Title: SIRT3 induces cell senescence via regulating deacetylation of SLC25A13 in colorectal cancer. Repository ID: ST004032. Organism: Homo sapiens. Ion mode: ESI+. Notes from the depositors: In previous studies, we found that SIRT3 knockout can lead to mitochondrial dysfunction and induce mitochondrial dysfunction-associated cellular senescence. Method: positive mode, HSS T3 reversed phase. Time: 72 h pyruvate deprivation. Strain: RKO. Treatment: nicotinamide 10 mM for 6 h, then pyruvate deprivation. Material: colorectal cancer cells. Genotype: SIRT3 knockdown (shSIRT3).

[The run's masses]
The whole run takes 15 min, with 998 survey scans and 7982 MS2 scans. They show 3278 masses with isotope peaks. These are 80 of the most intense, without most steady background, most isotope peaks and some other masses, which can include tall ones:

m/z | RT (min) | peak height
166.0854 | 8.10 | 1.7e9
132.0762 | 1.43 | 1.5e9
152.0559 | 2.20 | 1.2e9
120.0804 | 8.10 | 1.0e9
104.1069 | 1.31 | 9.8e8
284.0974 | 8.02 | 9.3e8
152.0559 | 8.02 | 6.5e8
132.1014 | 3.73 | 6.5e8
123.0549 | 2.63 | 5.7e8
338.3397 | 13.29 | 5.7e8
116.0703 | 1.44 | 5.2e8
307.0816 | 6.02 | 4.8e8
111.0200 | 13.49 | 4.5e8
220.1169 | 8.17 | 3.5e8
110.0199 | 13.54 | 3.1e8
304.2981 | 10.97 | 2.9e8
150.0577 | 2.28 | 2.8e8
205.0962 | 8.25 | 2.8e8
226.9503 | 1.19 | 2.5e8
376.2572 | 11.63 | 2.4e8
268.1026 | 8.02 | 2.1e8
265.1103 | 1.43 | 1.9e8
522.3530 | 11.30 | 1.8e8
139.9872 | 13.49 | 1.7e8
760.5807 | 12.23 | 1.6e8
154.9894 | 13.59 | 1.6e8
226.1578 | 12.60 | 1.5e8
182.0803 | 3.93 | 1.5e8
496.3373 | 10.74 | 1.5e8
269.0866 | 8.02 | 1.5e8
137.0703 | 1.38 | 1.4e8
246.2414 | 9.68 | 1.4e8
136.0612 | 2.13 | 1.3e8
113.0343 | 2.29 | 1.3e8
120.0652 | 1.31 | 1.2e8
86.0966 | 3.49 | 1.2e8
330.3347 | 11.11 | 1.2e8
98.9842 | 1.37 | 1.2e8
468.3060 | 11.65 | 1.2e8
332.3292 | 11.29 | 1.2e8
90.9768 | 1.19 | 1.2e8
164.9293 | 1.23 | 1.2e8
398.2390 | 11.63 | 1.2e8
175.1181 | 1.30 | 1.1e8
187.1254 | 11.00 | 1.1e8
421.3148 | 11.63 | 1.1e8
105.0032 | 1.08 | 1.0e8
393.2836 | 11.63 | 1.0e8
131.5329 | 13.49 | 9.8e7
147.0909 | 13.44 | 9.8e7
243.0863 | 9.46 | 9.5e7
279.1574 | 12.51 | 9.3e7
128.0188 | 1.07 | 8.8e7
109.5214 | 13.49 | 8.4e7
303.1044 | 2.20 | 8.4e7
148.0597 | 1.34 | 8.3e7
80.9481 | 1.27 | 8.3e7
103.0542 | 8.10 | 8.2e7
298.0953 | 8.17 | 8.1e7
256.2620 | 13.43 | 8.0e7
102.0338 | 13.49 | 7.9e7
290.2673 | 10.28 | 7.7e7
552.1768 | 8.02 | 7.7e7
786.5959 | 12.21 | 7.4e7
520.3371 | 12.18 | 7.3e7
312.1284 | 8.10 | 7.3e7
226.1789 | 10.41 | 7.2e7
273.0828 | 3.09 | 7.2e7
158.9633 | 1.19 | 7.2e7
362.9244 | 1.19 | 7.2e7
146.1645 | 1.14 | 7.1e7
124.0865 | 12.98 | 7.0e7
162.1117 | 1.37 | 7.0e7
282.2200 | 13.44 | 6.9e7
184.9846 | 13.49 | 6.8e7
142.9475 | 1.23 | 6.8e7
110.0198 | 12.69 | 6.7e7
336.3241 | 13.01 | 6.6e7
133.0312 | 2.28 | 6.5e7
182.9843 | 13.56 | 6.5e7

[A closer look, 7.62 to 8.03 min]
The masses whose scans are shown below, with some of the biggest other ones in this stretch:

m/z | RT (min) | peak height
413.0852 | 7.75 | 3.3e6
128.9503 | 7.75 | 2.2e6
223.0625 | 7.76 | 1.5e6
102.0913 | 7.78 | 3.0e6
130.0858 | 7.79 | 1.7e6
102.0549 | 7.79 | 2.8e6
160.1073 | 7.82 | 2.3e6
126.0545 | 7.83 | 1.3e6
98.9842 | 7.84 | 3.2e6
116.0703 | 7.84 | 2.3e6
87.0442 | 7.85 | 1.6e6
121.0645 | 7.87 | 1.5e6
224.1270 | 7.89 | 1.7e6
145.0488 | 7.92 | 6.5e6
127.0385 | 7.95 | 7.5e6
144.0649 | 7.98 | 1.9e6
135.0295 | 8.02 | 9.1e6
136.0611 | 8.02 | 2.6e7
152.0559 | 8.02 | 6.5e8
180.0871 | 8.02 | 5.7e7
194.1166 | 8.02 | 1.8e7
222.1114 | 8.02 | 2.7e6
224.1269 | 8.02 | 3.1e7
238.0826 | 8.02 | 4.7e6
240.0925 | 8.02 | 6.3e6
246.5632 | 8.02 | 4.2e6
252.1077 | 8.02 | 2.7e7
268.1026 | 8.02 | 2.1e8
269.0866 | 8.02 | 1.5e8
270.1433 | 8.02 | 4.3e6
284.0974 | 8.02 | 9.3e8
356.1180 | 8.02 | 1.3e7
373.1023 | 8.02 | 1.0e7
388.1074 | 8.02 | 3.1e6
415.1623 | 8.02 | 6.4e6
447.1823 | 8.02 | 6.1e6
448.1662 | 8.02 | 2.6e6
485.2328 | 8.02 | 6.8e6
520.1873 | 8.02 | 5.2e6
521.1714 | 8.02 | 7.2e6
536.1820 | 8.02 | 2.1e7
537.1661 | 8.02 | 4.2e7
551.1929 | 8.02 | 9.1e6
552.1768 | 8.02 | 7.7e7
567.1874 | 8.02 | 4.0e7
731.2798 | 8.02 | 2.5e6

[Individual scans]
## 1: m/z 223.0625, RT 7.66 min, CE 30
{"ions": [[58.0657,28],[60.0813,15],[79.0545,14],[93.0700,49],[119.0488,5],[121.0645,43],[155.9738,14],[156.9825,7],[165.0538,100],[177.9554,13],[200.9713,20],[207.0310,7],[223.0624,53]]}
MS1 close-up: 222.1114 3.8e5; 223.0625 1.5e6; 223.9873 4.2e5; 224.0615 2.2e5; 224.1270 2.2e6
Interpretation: Low-mass fragments fit 121.0645 C8H9O+, 93.0700 C7H9+, 79.0545 C6H7+. No confident formula. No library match.

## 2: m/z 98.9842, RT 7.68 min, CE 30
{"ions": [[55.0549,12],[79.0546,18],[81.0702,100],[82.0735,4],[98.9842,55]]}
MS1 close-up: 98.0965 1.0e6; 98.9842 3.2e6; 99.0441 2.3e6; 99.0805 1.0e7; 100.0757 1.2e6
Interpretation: No confident formula. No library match. The spectrum may be mixed.

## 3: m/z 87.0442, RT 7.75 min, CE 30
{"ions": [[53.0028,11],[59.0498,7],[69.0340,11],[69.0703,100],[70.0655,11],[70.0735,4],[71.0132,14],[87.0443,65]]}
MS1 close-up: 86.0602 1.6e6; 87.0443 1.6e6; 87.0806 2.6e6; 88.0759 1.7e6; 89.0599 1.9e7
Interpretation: Low-mass fragments fit 71.0132 C3H3O2+, 69.0340 C4H5O+. No confident formula. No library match. The spectrum may be mixed.

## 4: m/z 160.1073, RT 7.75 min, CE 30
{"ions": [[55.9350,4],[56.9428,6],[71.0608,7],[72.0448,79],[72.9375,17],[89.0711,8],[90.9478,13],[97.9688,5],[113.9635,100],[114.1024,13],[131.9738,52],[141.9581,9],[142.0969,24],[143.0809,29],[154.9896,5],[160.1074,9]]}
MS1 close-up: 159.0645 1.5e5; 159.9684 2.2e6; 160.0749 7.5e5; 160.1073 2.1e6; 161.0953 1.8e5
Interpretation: Tentative composition C6H14N3O2+. The spectrum may be mixed.

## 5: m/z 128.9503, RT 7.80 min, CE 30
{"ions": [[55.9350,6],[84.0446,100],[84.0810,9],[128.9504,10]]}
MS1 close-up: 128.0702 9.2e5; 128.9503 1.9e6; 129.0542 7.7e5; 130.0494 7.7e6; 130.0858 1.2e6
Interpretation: No confident formula. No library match. The spectrum may be mixed.

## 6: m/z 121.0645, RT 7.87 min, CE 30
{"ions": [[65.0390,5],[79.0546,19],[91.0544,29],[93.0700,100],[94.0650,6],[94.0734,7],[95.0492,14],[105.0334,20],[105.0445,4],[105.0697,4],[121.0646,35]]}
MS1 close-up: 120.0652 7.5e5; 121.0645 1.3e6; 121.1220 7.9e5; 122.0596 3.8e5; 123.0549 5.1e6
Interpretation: Ion formula C8H9O+; adduct and structure open. Class: Benzene and substituted derivatives.
Peak assignments:
  121.0646 C8H9O+ (precursor)
  105.0334 C7H5O+
  95.0492 C6H7O+
  93.0700 C7H9+
  91.0544 C7H7+
  79.0546 C6H7+
  65.0390 C5H5+

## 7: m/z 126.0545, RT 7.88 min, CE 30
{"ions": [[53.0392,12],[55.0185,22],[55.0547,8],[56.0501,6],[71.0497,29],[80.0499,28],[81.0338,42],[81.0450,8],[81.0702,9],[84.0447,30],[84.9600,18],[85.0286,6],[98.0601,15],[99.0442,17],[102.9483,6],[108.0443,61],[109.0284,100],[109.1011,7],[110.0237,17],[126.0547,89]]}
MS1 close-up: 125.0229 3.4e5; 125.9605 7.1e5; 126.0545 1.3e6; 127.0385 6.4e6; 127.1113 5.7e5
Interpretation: Ion formula C6H8NO2+; adduct and structure open.
Peak assignments:
  126.0547 C6H8NO2+ (precursor)
  110.0237 C5H4NO2+
  109.0284 C6H5O2+
  108.0443 C6H6NO+
  99.0442 C5H7O2+
  98.0601 C5H8NO+
  85.0286 C4H5O2+
  84.0447 C4H6NO+
  81.0338 C5H5O+
  80.0499 C5H6N+
  71.0497 C4H7O+
  56.0501 C3H6N+
  55.0547 C4H7+
  55.0185 C3H3O+
  53.0392 C4H5+

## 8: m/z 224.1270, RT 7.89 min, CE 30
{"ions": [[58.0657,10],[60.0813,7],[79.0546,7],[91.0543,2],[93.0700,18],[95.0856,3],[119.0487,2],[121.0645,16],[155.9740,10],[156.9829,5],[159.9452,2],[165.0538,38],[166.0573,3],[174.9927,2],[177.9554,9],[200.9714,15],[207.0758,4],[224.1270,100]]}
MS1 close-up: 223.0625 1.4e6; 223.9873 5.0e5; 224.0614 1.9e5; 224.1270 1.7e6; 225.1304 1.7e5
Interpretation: Ion formula C12H18NO3+; adduct and structure open.
Peak assignments:
  224.1270 C12H18NO3+ (precursor)
  165.0538 C9H9O3+
  121.0645 C8H9O+
  119.0487 C8H7O+
  95.0856 C7H11+
  93.0700 C7H9+
  91.0543 C7H7+
  79.0546 C6H7+
  60.0813 C3H10N+
  58.0657 C3H8N+

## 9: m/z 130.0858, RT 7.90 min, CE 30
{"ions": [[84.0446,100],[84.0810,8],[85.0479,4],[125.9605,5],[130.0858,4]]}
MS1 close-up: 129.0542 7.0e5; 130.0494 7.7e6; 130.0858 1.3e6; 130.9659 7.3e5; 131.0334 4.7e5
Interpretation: Ion formula C6H12NO2+; adduct and structure open.
Peak assignments:
  130.0858 C6H12NO2+ (precursor)
  84.0810 C5H10N+
  84.0446 C4H6NO+

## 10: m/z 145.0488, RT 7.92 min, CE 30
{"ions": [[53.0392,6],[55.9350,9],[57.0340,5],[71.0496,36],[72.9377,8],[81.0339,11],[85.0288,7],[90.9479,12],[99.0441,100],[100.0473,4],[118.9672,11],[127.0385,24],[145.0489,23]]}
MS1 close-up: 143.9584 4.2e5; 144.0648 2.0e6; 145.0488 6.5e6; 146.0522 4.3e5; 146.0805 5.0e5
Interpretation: Ion formula C6H9O4+; adduct and structure open.
Peak assignments:
  145.0489 C6H9O4+ (precursor)
  127.0385 C6H7O3+
  99.0441 C5H7O2+
  85.0288 C4H5O2+
  81.0339 C5H5O+
  71.0496 C4H7O+
  57.0340 C3H5O+
  53.0392 C4H5+

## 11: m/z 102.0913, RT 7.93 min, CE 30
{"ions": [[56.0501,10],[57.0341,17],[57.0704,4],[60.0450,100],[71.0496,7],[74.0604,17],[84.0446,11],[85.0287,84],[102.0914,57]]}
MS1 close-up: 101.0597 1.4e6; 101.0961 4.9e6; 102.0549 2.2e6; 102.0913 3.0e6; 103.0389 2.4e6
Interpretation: Ion formula C5H12NO+; adduct and structure open.
Peak assignments:
  102.0914 C5H12NO+ (precursor)
  74.0604 C3H8NO+
  71.0496 C4H7O+
  60.0450 C2H6NO+
  57.0704 C4H9+
  57.0341 C3H5O+
  56.0501 C3H6N+

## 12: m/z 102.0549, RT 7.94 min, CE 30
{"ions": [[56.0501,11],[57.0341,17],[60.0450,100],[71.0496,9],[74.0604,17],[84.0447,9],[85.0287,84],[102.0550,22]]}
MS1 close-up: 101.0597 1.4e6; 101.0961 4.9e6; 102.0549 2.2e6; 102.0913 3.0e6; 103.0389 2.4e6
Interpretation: Ion formula C4H8NO2+; adduct and structure open.
Peak assignments:
  102.0550 C4H8NO2+ (precursor)
  85.0287 C4H5O2+
  84.0447 C4H6NO+
  74.0604 C3H8NO+
  60.0450 C2H6NO+
  57.0341 C3H5O+
  56.0501 C3H6N+

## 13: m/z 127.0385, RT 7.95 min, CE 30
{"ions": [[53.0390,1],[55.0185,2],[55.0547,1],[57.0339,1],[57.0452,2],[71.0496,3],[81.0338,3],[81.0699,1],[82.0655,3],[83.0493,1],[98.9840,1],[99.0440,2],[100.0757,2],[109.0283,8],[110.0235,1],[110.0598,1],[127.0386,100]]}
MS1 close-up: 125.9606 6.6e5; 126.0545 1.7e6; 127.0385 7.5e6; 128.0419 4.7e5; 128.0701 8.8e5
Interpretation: Ion formula C6H7O3+; adduct and structure open.
Peak assignments:
  127.0386 C6H7O3+ (precursor)
  109.0283 C6H5O2+
  99.0440 C5H7O2+
  83.0493 C5H7O+
  81.0338 C5H5O+
  71.0496 C4H7O+
  57.0339 C3H5O+
  55.0547 C4H7+
  55.0185 C3H3O+
  53.0390 C4H5+

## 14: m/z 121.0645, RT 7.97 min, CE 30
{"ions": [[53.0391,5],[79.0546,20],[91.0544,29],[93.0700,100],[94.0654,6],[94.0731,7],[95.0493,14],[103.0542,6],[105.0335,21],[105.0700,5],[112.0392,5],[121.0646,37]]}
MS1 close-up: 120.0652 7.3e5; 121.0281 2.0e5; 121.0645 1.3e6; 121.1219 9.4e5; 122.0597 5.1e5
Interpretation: Ion formula C8H9O+; adduct and structure open. Class: Benzene and substituted derivatives.
Peak assignments:
  121.0646 C8H9O+ (precursor)
  105.0335 C7H5O+
  103.0542 C8H7+
  95.0493 C6H7O+
  93.0700 C7H9+
  91.0544 C7H7+
  79.0546 C6H7+
  53.0391 C4H5+

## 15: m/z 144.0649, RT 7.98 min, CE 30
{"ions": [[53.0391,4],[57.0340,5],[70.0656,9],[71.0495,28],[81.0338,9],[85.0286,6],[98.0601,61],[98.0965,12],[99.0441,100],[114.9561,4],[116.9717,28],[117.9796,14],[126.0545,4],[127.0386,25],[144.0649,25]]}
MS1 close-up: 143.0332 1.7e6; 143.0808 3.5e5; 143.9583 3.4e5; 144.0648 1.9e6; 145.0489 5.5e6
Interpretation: Ion formula C6H10NO3+; adduct and structure open.
Peak assignments:
  144.0649 C6H10NO3+ (precursor)
  127.0386 C6H7O3+
  126.0545 C6H8NO2+
  99.0441 C5H7O2+
  98.0601 C5H8NO+
  85.0286 C4H5O2+
  81.0338 C5H5O+
  71.0495 C4H7O+
  70.0656 C4H8N+
  57.0340 C3H5O+
  53.0391 C4H5+

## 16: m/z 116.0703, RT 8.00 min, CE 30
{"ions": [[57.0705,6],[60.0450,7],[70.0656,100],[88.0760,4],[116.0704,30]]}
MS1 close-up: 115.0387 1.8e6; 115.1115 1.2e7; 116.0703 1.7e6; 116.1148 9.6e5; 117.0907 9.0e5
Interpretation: Ion formula C5H10NO2+; adduct and structure open. Possibly formed in the source.
Peak assignments:
  116.0704 C5H10NO2+ (precursor)
  88.0760 C4H10NO+
  70.0656 C4H8N+
  60.0450 C2H6NO+
  57.0705 C4H9+

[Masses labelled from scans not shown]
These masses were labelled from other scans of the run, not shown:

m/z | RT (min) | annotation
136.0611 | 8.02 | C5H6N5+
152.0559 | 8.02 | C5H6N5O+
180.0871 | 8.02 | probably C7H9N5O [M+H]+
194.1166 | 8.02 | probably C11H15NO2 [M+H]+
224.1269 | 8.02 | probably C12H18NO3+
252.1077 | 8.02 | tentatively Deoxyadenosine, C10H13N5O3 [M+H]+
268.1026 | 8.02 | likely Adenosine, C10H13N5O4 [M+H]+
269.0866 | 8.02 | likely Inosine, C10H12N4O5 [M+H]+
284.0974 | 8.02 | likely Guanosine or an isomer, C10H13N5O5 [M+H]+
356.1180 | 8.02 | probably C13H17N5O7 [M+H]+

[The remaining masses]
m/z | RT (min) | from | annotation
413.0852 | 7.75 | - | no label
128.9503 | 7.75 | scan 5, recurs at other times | no label (perhaps background, or a peak's tail)
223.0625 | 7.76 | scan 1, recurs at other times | no label (perhaps background, or a peak's tail)
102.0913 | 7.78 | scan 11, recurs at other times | C5H12NO+ (perhaps background, or a peak's tail)
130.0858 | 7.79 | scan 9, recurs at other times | C6H12NO2+ (perhaps background, or a peak's tail)
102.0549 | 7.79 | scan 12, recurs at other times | C4H8NO2+ (perhaps background, or a peak's tail)
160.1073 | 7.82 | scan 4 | tentatively C6H14N3O2+ (the spectrum may be mixed)
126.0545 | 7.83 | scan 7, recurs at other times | C6H8NO2+ (perhaps background, or a peak's tail)
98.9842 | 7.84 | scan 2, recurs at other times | no label (perhaps background, or a peak's tail)
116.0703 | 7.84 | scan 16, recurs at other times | C5H10NO2+ (perhaps background, or a peak's tail)
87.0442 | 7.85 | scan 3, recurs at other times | no label (perhaps background, or a peak's tail)
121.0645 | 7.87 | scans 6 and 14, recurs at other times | C8H9O+ (perhaps background, or a peak's tail)
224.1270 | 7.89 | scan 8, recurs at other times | C12H18NO3+ (perhaps background, or a peak's tail)
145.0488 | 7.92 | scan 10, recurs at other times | C6H9O4+ (perhaps background, or a peak's tail)
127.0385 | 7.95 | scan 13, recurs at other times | C6H7O3+ (perhaps background, or a peak's tail)
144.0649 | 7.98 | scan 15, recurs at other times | C6H10NO3+ (perhaps background, or a peak's tail)
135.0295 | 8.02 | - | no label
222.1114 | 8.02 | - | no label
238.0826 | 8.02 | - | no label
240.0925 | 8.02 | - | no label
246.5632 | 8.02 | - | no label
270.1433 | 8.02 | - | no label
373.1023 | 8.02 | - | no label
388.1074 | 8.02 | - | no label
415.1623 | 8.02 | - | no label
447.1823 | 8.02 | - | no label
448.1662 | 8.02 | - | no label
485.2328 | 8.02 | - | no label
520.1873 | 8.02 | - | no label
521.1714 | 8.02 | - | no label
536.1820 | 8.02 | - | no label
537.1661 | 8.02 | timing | probably [2M+H]+ of the molecule that gives 269.0866 (likely Inosine)
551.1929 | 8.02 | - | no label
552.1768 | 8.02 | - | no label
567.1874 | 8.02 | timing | probably [2M+H]+ of the molecule that gives 284.0974 (likely Guanosine or an isomer)
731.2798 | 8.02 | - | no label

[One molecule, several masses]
- At 8.02 min, 2 masses probably come from one molecule, likely Guanosine or an isomer (C10H13N5O5): 284.0974 [M+H]+ and 567.1874 [2M+H]+.
- At 8.02 min, 2 masses probably come from one molecule, likely Inosine (C10H12N4O5): 269.0866 [M+H]+ and 537.1661 [2M+H]+.